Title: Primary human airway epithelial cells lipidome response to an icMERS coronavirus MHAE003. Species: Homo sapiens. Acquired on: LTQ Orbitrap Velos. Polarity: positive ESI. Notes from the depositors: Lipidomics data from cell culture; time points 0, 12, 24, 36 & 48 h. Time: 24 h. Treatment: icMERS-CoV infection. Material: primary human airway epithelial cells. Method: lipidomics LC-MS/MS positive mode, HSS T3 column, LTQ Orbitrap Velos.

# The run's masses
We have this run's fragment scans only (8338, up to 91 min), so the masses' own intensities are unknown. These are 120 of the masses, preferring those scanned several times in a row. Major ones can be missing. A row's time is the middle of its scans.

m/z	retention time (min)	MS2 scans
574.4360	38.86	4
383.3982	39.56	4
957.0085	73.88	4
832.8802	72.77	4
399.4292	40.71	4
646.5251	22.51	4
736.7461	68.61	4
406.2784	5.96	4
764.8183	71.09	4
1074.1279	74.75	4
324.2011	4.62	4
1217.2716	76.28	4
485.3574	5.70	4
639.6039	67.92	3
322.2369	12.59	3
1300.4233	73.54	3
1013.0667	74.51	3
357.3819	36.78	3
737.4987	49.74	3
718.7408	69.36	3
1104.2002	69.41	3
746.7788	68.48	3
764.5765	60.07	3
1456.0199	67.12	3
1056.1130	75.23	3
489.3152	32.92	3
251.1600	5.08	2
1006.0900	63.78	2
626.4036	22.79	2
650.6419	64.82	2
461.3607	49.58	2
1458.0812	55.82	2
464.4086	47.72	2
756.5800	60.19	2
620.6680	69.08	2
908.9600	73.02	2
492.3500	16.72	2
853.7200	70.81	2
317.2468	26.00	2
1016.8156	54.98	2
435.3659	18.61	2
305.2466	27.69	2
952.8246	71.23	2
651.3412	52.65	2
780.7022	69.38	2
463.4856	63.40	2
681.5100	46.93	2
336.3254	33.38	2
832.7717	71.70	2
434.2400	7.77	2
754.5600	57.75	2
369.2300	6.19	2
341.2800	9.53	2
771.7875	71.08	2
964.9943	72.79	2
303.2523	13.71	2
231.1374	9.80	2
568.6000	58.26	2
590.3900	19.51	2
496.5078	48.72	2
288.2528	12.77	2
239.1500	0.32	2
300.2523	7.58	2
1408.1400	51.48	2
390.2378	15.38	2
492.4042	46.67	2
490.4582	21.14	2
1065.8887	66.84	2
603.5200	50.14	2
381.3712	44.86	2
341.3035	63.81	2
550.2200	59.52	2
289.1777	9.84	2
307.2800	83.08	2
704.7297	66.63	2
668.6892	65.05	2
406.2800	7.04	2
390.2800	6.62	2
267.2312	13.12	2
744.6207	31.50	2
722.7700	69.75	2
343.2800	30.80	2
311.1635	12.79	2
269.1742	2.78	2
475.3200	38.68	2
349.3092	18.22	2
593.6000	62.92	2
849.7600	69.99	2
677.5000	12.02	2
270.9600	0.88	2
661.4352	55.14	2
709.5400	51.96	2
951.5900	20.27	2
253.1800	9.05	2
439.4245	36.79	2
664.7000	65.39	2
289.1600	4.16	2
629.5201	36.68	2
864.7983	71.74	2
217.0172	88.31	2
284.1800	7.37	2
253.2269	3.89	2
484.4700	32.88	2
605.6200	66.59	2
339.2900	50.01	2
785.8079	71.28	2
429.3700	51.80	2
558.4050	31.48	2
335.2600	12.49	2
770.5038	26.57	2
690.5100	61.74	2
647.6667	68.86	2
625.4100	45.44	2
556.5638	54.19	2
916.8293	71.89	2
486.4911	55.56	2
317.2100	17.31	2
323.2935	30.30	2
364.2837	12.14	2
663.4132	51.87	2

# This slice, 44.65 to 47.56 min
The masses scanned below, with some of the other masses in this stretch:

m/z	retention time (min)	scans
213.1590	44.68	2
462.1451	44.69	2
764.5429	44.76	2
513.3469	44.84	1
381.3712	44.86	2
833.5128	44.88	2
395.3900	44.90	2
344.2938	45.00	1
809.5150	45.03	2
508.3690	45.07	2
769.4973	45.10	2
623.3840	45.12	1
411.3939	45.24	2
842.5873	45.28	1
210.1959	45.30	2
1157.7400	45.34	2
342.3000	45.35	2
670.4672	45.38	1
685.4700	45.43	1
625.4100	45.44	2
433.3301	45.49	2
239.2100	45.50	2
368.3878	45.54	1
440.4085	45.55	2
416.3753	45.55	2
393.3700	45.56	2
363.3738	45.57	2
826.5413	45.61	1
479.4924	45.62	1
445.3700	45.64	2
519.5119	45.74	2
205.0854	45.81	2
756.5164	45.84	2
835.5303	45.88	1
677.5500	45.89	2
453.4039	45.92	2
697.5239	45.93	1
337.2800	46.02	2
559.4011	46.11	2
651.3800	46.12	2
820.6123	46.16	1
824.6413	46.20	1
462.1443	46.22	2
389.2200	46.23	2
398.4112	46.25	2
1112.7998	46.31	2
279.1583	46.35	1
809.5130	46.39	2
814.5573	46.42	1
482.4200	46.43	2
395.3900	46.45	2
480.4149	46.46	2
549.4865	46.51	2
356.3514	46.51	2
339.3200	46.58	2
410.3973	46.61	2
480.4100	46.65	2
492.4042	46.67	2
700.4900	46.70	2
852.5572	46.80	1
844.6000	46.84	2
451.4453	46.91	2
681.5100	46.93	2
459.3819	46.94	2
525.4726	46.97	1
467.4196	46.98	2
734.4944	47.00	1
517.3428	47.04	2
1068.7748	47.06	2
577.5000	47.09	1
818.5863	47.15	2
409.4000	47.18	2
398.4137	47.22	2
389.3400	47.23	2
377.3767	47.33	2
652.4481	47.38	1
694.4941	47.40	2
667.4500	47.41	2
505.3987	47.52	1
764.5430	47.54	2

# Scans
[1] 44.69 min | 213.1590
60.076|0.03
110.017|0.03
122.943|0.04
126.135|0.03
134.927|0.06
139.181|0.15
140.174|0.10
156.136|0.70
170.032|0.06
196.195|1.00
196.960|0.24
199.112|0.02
Tentative composition C11H21N2O2+. Some main peaks are unassigned, so the spectrum may be mixed.

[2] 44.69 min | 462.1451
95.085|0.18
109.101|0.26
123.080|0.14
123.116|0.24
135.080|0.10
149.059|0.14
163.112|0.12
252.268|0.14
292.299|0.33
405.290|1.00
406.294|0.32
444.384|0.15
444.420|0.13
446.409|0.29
Tentative composition C22H30ClNNaO4S+.

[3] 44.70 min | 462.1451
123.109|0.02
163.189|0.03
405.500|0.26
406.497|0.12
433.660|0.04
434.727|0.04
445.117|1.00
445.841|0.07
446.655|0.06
Tentatively Cc1cc(Cl)ccc1S(=O)(=O)NCC1C2CCC(CC2)C1C=CCCCC(=O)O (C22H30ClNO4S, [M+Na]+). This scan alone may not settle the call.
Peak assignments: 445.117 = C22H27ClNaO4S+ (NH3 lost)
Possible structures for C22H30ClNO4S [M+Na]+ (probability): Cc1cc(Cl)ccc1S(=O)(=O)NCC1C2CCC(CC2)C1C=CCCCC(=O)O (62%) | none of these (38%)

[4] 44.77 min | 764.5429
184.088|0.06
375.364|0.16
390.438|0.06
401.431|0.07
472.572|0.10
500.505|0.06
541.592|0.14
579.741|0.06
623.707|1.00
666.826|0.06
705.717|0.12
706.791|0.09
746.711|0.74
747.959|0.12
Tentative composition C40H79NO10P+. Some main peaks are unassigned, so the spectrum may be mixed.

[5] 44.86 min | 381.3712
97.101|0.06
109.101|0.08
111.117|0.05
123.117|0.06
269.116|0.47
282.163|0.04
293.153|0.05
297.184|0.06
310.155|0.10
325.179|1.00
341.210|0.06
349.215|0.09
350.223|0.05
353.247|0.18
By mass alone: 123.117 C9H15+, 109.101 C8H13+, 97.101 C7H13+. No formula scored well. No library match.

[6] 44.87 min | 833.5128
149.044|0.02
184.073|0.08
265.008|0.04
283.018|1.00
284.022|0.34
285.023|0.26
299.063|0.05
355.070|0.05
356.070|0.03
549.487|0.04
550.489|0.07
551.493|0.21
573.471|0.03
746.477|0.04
Tentative composition C41H79NaO13P+.
Peak assignments: 265.008 = C6H11NaO8P+ | 283.018 = C6H13NaO9P+

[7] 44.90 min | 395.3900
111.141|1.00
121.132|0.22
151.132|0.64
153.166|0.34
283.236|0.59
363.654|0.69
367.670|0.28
Ion formula C26H51O2+; adduct and structure open. This scan alone may not settle the call. Some main peaks are unassigned, so the spectrum may be mixed.

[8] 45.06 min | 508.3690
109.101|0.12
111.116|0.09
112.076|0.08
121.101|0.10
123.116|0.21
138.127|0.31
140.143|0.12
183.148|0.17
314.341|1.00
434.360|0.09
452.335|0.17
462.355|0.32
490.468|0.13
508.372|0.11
By mass alone: 140.143 C9H18N+, 138.127 C9H16N+, 123.116 C9H15+, 121.101 C9H13+, 111.116 C8H15+, 109.101 C8H13+. No formula scored well. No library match.

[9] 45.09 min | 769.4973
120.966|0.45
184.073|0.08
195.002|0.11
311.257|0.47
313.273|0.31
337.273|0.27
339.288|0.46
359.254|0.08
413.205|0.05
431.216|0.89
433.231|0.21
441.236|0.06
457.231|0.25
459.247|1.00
Tentative composition C40H75NaO10P+.
Peak assignments: 195.002 = C3H9NaO6P+ | 313.273 = C19H37O3+ | 359.254 = C21H36NaO3+

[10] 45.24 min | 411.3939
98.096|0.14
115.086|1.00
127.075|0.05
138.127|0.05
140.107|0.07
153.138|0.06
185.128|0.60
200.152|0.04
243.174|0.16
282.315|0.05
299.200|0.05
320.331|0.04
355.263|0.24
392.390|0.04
By mass alone: 153.138 C9H17N2+, 115.086 C5H11N2O+, 98.096 C6H12N+. Candidate ion formulas, none certain: C25H51N2O2+, score 0.17. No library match.

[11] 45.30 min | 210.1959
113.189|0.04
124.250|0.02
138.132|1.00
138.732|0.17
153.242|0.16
Ion formula C12H24N3+; adduct and structure open. This scan alone may not settle the call. Some main peaks are unassigned, so the spectrum may be mixed.

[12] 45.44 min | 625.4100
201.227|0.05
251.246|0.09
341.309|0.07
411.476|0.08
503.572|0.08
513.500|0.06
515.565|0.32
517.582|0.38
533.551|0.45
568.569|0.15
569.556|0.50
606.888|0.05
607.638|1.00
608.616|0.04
Tentative composition C38H57O7+. Another ion of the same compound would help confirm this. Some main peaks are unassigned, so the spectrum may be mixed.

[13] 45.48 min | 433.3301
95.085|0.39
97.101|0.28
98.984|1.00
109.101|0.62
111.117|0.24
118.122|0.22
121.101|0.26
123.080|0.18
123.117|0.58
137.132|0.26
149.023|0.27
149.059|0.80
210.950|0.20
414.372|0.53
Tentative composition C27H45O4+. This scan alone may not settle the call.
Peak assignments: 95.085 = C7H11+ | 97.101 = C7H13+ | 109.101 = C8H13+ | 111.117 = C8H15+ | 121.101 = C9H13+ | 123.080 = C8H11O+ | 123.117 = C9H15+ | 137.132 = C10H17+ | 149.023 = C8H5O3+ | 149.059 = C9H9O2+

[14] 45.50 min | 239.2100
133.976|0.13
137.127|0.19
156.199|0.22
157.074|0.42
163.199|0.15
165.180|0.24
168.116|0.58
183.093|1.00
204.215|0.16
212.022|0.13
Ion formula C14H27N2O+; adduct and structure open. This scan alone may not settle the call. Some main peaks are unassigned, so the spectrum may be mixed.

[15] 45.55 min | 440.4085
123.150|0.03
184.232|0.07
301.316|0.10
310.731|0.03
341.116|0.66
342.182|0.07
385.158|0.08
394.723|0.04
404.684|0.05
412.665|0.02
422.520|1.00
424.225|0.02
Ion formula C27H54NO3+; adduct and structure open. This scan alone may not settle the call. Some main peaks are unassigned, so the spectrum may be mixed.

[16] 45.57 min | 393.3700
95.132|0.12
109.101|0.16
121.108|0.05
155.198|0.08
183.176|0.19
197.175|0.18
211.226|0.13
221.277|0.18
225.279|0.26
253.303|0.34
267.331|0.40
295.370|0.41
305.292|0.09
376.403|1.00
Tentative composition C26H49O2+. This scan alone may not settle the call. Some main peaks are unassigned, so the spectrum may be mixed.

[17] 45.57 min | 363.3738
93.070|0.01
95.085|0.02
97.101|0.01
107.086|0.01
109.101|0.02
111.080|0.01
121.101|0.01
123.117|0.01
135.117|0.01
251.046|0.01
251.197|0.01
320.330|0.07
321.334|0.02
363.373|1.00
By mass alone: 135.117 C10H15+, 123.117 C9H15+, 121.101 C9H13+, 109.101 C8H13+, 107.086 C8H11+, 97.101 C7H13+, 95.085 C7H11+, 93.070 C7H9+. No formula scored well. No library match.

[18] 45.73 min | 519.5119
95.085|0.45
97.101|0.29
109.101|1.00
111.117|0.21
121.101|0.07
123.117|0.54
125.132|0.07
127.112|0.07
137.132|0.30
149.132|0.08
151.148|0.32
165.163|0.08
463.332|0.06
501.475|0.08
Candidate ion formulas, none certain: C35H67O2+, score 0.74. Assuming C35H67O2+: assigned product ions: 165.163 C12H21+, 151.148 C11H19+, 149.132 C11H17+, 137.132 C10H17+, 127.112 C8H15O+, 125.132 C9H17+, 123.117 C9H15+, 121.101 C9H13+, 111.117 C8H15+, 109.101 C8H13+, 97.101 C7H13+, 95.085 C7H11+. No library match.

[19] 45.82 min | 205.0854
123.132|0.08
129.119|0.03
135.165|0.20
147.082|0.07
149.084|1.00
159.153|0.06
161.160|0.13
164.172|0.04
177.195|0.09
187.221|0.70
Tentative composition C12H13O3+. This scan alone may not settle the call. Some main peaks are unassigned, so the spectrum may be mixed.

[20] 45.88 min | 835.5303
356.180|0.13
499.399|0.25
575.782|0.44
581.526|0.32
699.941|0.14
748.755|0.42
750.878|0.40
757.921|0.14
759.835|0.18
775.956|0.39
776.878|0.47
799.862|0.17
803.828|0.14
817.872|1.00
Tentative composition C48H76NaO10+. Some main peaks are unassigned, so the spectrum may be mixed.

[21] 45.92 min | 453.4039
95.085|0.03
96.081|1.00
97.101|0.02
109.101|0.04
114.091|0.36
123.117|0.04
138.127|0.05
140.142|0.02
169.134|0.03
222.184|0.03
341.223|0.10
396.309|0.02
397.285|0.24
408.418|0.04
By mass alone: 96.081 C6H10N+. Candidate ion formulas, none certain: C27H53N2O3+, score 0.28. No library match.

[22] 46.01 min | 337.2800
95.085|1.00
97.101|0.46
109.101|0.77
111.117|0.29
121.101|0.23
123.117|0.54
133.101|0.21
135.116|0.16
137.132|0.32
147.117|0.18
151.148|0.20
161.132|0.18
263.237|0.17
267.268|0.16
By mass alone: 137.132 C10H17+, 135.116 C10H15+, 133.101 C10H13+, 123.117 C9H15+, 121.101 C9H13+, 111.117 C8H15+, 109.101 C8H13+, 97.101 C7H13+, 95.085 C7H11+. No formula scored well. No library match.

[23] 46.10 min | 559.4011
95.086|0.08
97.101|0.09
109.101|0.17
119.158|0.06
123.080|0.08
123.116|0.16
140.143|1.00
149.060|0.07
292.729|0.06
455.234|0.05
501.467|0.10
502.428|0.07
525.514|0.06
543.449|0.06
By mass alone: 140.143 C9H18N+, 123.116 C9H15+, 109.101 C8H13+, 97.101 C7H13+, 95.086 C7H11+. No formula scored well. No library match.

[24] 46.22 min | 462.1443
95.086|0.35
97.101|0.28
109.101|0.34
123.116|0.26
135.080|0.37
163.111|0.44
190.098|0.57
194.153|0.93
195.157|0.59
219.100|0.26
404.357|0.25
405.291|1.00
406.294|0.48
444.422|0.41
By mass alone: 123.116 C9H15+, 109.101 C8H13+, 97.101 C7H13+, 95.086 C7H11+. No formula scored well. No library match.

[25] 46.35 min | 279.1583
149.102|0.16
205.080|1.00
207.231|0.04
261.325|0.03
Tentative composition C16H23O4+. Some main peaks are unassigned, so the spectrum may be mixed.

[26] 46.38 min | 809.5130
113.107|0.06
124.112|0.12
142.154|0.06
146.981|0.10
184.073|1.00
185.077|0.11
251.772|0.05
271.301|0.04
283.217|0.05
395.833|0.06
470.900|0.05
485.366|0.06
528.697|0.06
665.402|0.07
By mass alone: 124.112 C8H14N+, 113.107 C6H13N2+. No formula scored well. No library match.

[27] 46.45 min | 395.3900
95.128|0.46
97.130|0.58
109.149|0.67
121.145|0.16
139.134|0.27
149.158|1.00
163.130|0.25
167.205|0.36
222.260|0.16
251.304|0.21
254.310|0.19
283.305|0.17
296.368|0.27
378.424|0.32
Ion formula C26H51O2+; adduct and structure open. This scan alone may not settle the call. Some main peaks are unassigned, so the spectrum may be mixed.

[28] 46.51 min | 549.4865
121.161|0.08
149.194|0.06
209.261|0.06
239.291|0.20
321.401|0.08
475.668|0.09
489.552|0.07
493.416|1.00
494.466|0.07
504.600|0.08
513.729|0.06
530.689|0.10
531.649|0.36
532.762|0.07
Ion formula C35H65O4+; adduct and structure open. This scan alone may not settle the call.

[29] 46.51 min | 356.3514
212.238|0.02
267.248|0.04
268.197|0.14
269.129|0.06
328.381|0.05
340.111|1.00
Ion formula C22H46NO2+; adduct and structure open. Some main peaks are unassigned, so the spectrum may be mixed.

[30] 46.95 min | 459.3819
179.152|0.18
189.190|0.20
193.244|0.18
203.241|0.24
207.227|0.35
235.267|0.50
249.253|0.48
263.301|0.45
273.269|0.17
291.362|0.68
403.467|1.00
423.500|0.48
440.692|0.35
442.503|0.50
Tentative composition C30H51O3+. This scan alone may not settle the call.

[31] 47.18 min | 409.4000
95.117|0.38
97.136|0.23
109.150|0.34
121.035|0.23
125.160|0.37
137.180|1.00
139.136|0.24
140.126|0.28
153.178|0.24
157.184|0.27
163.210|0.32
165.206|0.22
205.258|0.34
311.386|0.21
Ion formula C27H53O2+; adduct and structure open. This scan alone may not settle the call. Some main peaks are unassigned, so the spectrum may be mixed.

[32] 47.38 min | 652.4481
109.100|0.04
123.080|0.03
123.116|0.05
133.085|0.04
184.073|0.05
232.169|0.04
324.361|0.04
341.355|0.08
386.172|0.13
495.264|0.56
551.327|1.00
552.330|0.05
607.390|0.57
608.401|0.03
Mass differences fit C2H7N to 607.390. By mass alone: 123.116 C9H15+. No formula scored well. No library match.

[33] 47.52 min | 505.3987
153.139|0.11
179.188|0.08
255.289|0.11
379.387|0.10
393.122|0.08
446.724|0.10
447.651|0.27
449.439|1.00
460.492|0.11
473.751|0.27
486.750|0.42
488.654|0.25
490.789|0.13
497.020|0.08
By mass alone: 153.139 C9H17N2+. No formula scored well. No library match.

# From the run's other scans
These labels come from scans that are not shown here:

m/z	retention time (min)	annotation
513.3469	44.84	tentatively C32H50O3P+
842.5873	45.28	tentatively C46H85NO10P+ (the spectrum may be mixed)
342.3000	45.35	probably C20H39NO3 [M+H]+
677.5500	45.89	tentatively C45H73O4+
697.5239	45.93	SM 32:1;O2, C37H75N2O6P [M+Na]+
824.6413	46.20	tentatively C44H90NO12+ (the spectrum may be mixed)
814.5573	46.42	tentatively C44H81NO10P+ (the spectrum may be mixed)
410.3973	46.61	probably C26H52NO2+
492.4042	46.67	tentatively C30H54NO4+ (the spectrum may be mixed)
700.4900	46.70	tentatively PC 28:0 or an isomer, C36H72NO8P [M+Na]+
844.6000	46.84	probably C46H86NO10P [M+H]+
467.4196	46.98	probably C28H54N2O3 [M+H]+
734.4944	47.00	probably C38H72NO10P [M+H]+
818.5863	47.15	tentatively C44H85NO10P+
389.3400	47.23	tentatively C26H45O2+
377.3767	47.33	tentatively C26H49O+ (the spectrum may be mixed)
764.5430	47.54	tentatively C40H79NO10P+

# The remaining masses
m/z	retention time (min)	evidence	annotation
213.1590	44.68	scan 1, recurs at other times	tentatively C11H21N2O2+ (the spectrum may be mixed) (perhaps background, or a peak's tail)
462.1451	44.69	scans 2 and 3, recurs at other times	tentatively Cc1cc(Cl)ccc1S(=O)(=O)NCC1C2CCC(CC2)C1C=CCCCC(=O)O, C22H30ClNO4S [M+Na]+ (perhaps background, or a peak's tail)
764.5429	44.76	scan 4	tentatively C40H79NO10P+ (the spectrum may be mixed)
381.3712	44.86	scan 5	unknown
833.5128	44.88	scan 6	tentatively C41H79NaO13P+
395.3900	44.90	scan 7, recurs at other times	probably C26H51O2+ (the spectrum may be mixed) (perhaps background, or a peak's tail)
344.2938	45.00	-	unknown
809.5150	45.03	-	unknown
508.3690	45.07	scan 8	unknown
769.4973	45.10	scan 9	tentatively C40H75NaO10P+
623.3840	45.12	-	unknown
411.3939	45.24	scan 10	unknown
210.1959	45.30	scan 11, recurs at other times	probably C12H24N3+ (the spectrum may be mixed) (perhaps background, or a peak's tail)
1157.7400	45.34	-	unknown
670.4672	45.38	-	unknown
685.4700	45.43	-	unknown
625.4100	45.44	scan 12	tentatively C38H57O7+ (the spectrum may be mixed)
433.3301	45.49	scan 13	tentatively C27H45O4+
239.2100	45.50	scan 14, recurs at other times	probably C14H27N2O+ (the spectrum may be mixed) (perhaps background, or a peak's tail)
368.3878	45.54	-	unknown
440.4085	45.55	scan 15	probably C27H54NO3+ (the spectrum may be mixed)
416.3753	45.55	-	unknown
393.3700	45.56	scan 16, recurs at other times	tentatively C26H49O2+ (the spectrum may be mixed) (perhaps background, or a peak's tail)
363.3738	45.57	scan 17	unknown
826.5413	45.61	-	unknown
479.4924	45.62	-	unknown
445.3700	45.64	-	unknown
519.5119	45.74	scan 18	unknown
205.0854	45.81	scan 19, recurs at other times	tentatively C12H13O3+ (the spectrum may be mixed) (perhaps background, or a peak's tail)
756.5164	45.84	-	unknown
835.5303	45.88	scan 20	tentatively C48H76NaO10+ (the spectrum may be mixed)
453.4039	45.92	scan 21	unknown
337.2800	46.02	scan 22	unknown
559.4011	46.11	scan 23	unknown
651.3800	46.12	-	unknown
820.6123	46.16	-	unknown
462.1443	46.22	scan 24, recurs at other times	unknown (perhaps background, or a peak's tail)
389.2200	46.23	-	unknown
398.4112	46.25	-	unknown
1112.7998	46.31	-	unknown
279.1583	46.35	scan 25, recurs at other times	tentatively C16H23O4+ (the spectrum may be mixed) (perhaps background, or a peak's tail)
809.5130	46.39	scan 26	unknown
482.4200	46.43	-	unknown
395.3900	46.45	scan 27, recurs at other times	probably C26H51O2+ (the spectrum may be mixed) (perhaps background, or a peak's tail)
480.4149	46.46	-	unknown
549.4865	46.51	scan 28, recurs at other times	probably C35H65O4+ (perhaps background, or a peak's tail)
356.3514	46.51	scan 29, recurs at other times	probably C22H46NO2+ (the spectrum may be mixed) (perhaps background, or a peak's tail)
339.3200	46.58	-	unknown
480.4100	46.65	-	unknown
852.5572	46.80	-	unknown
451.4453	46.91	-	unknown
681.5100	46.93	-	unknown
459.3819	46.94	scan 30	tentatively C30H51O3+
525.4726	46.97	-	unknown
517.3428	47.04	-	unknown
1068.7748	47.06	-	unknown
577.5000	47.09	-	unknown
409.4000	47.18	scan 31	probably C27H53O2+ (the spectrum may be mixed)
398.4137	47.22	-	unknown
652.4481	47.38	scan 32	unknown
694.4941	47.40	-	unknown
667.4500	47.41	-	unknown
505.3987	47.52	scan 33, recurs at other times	unknown (perhaps background, or a peak's tail)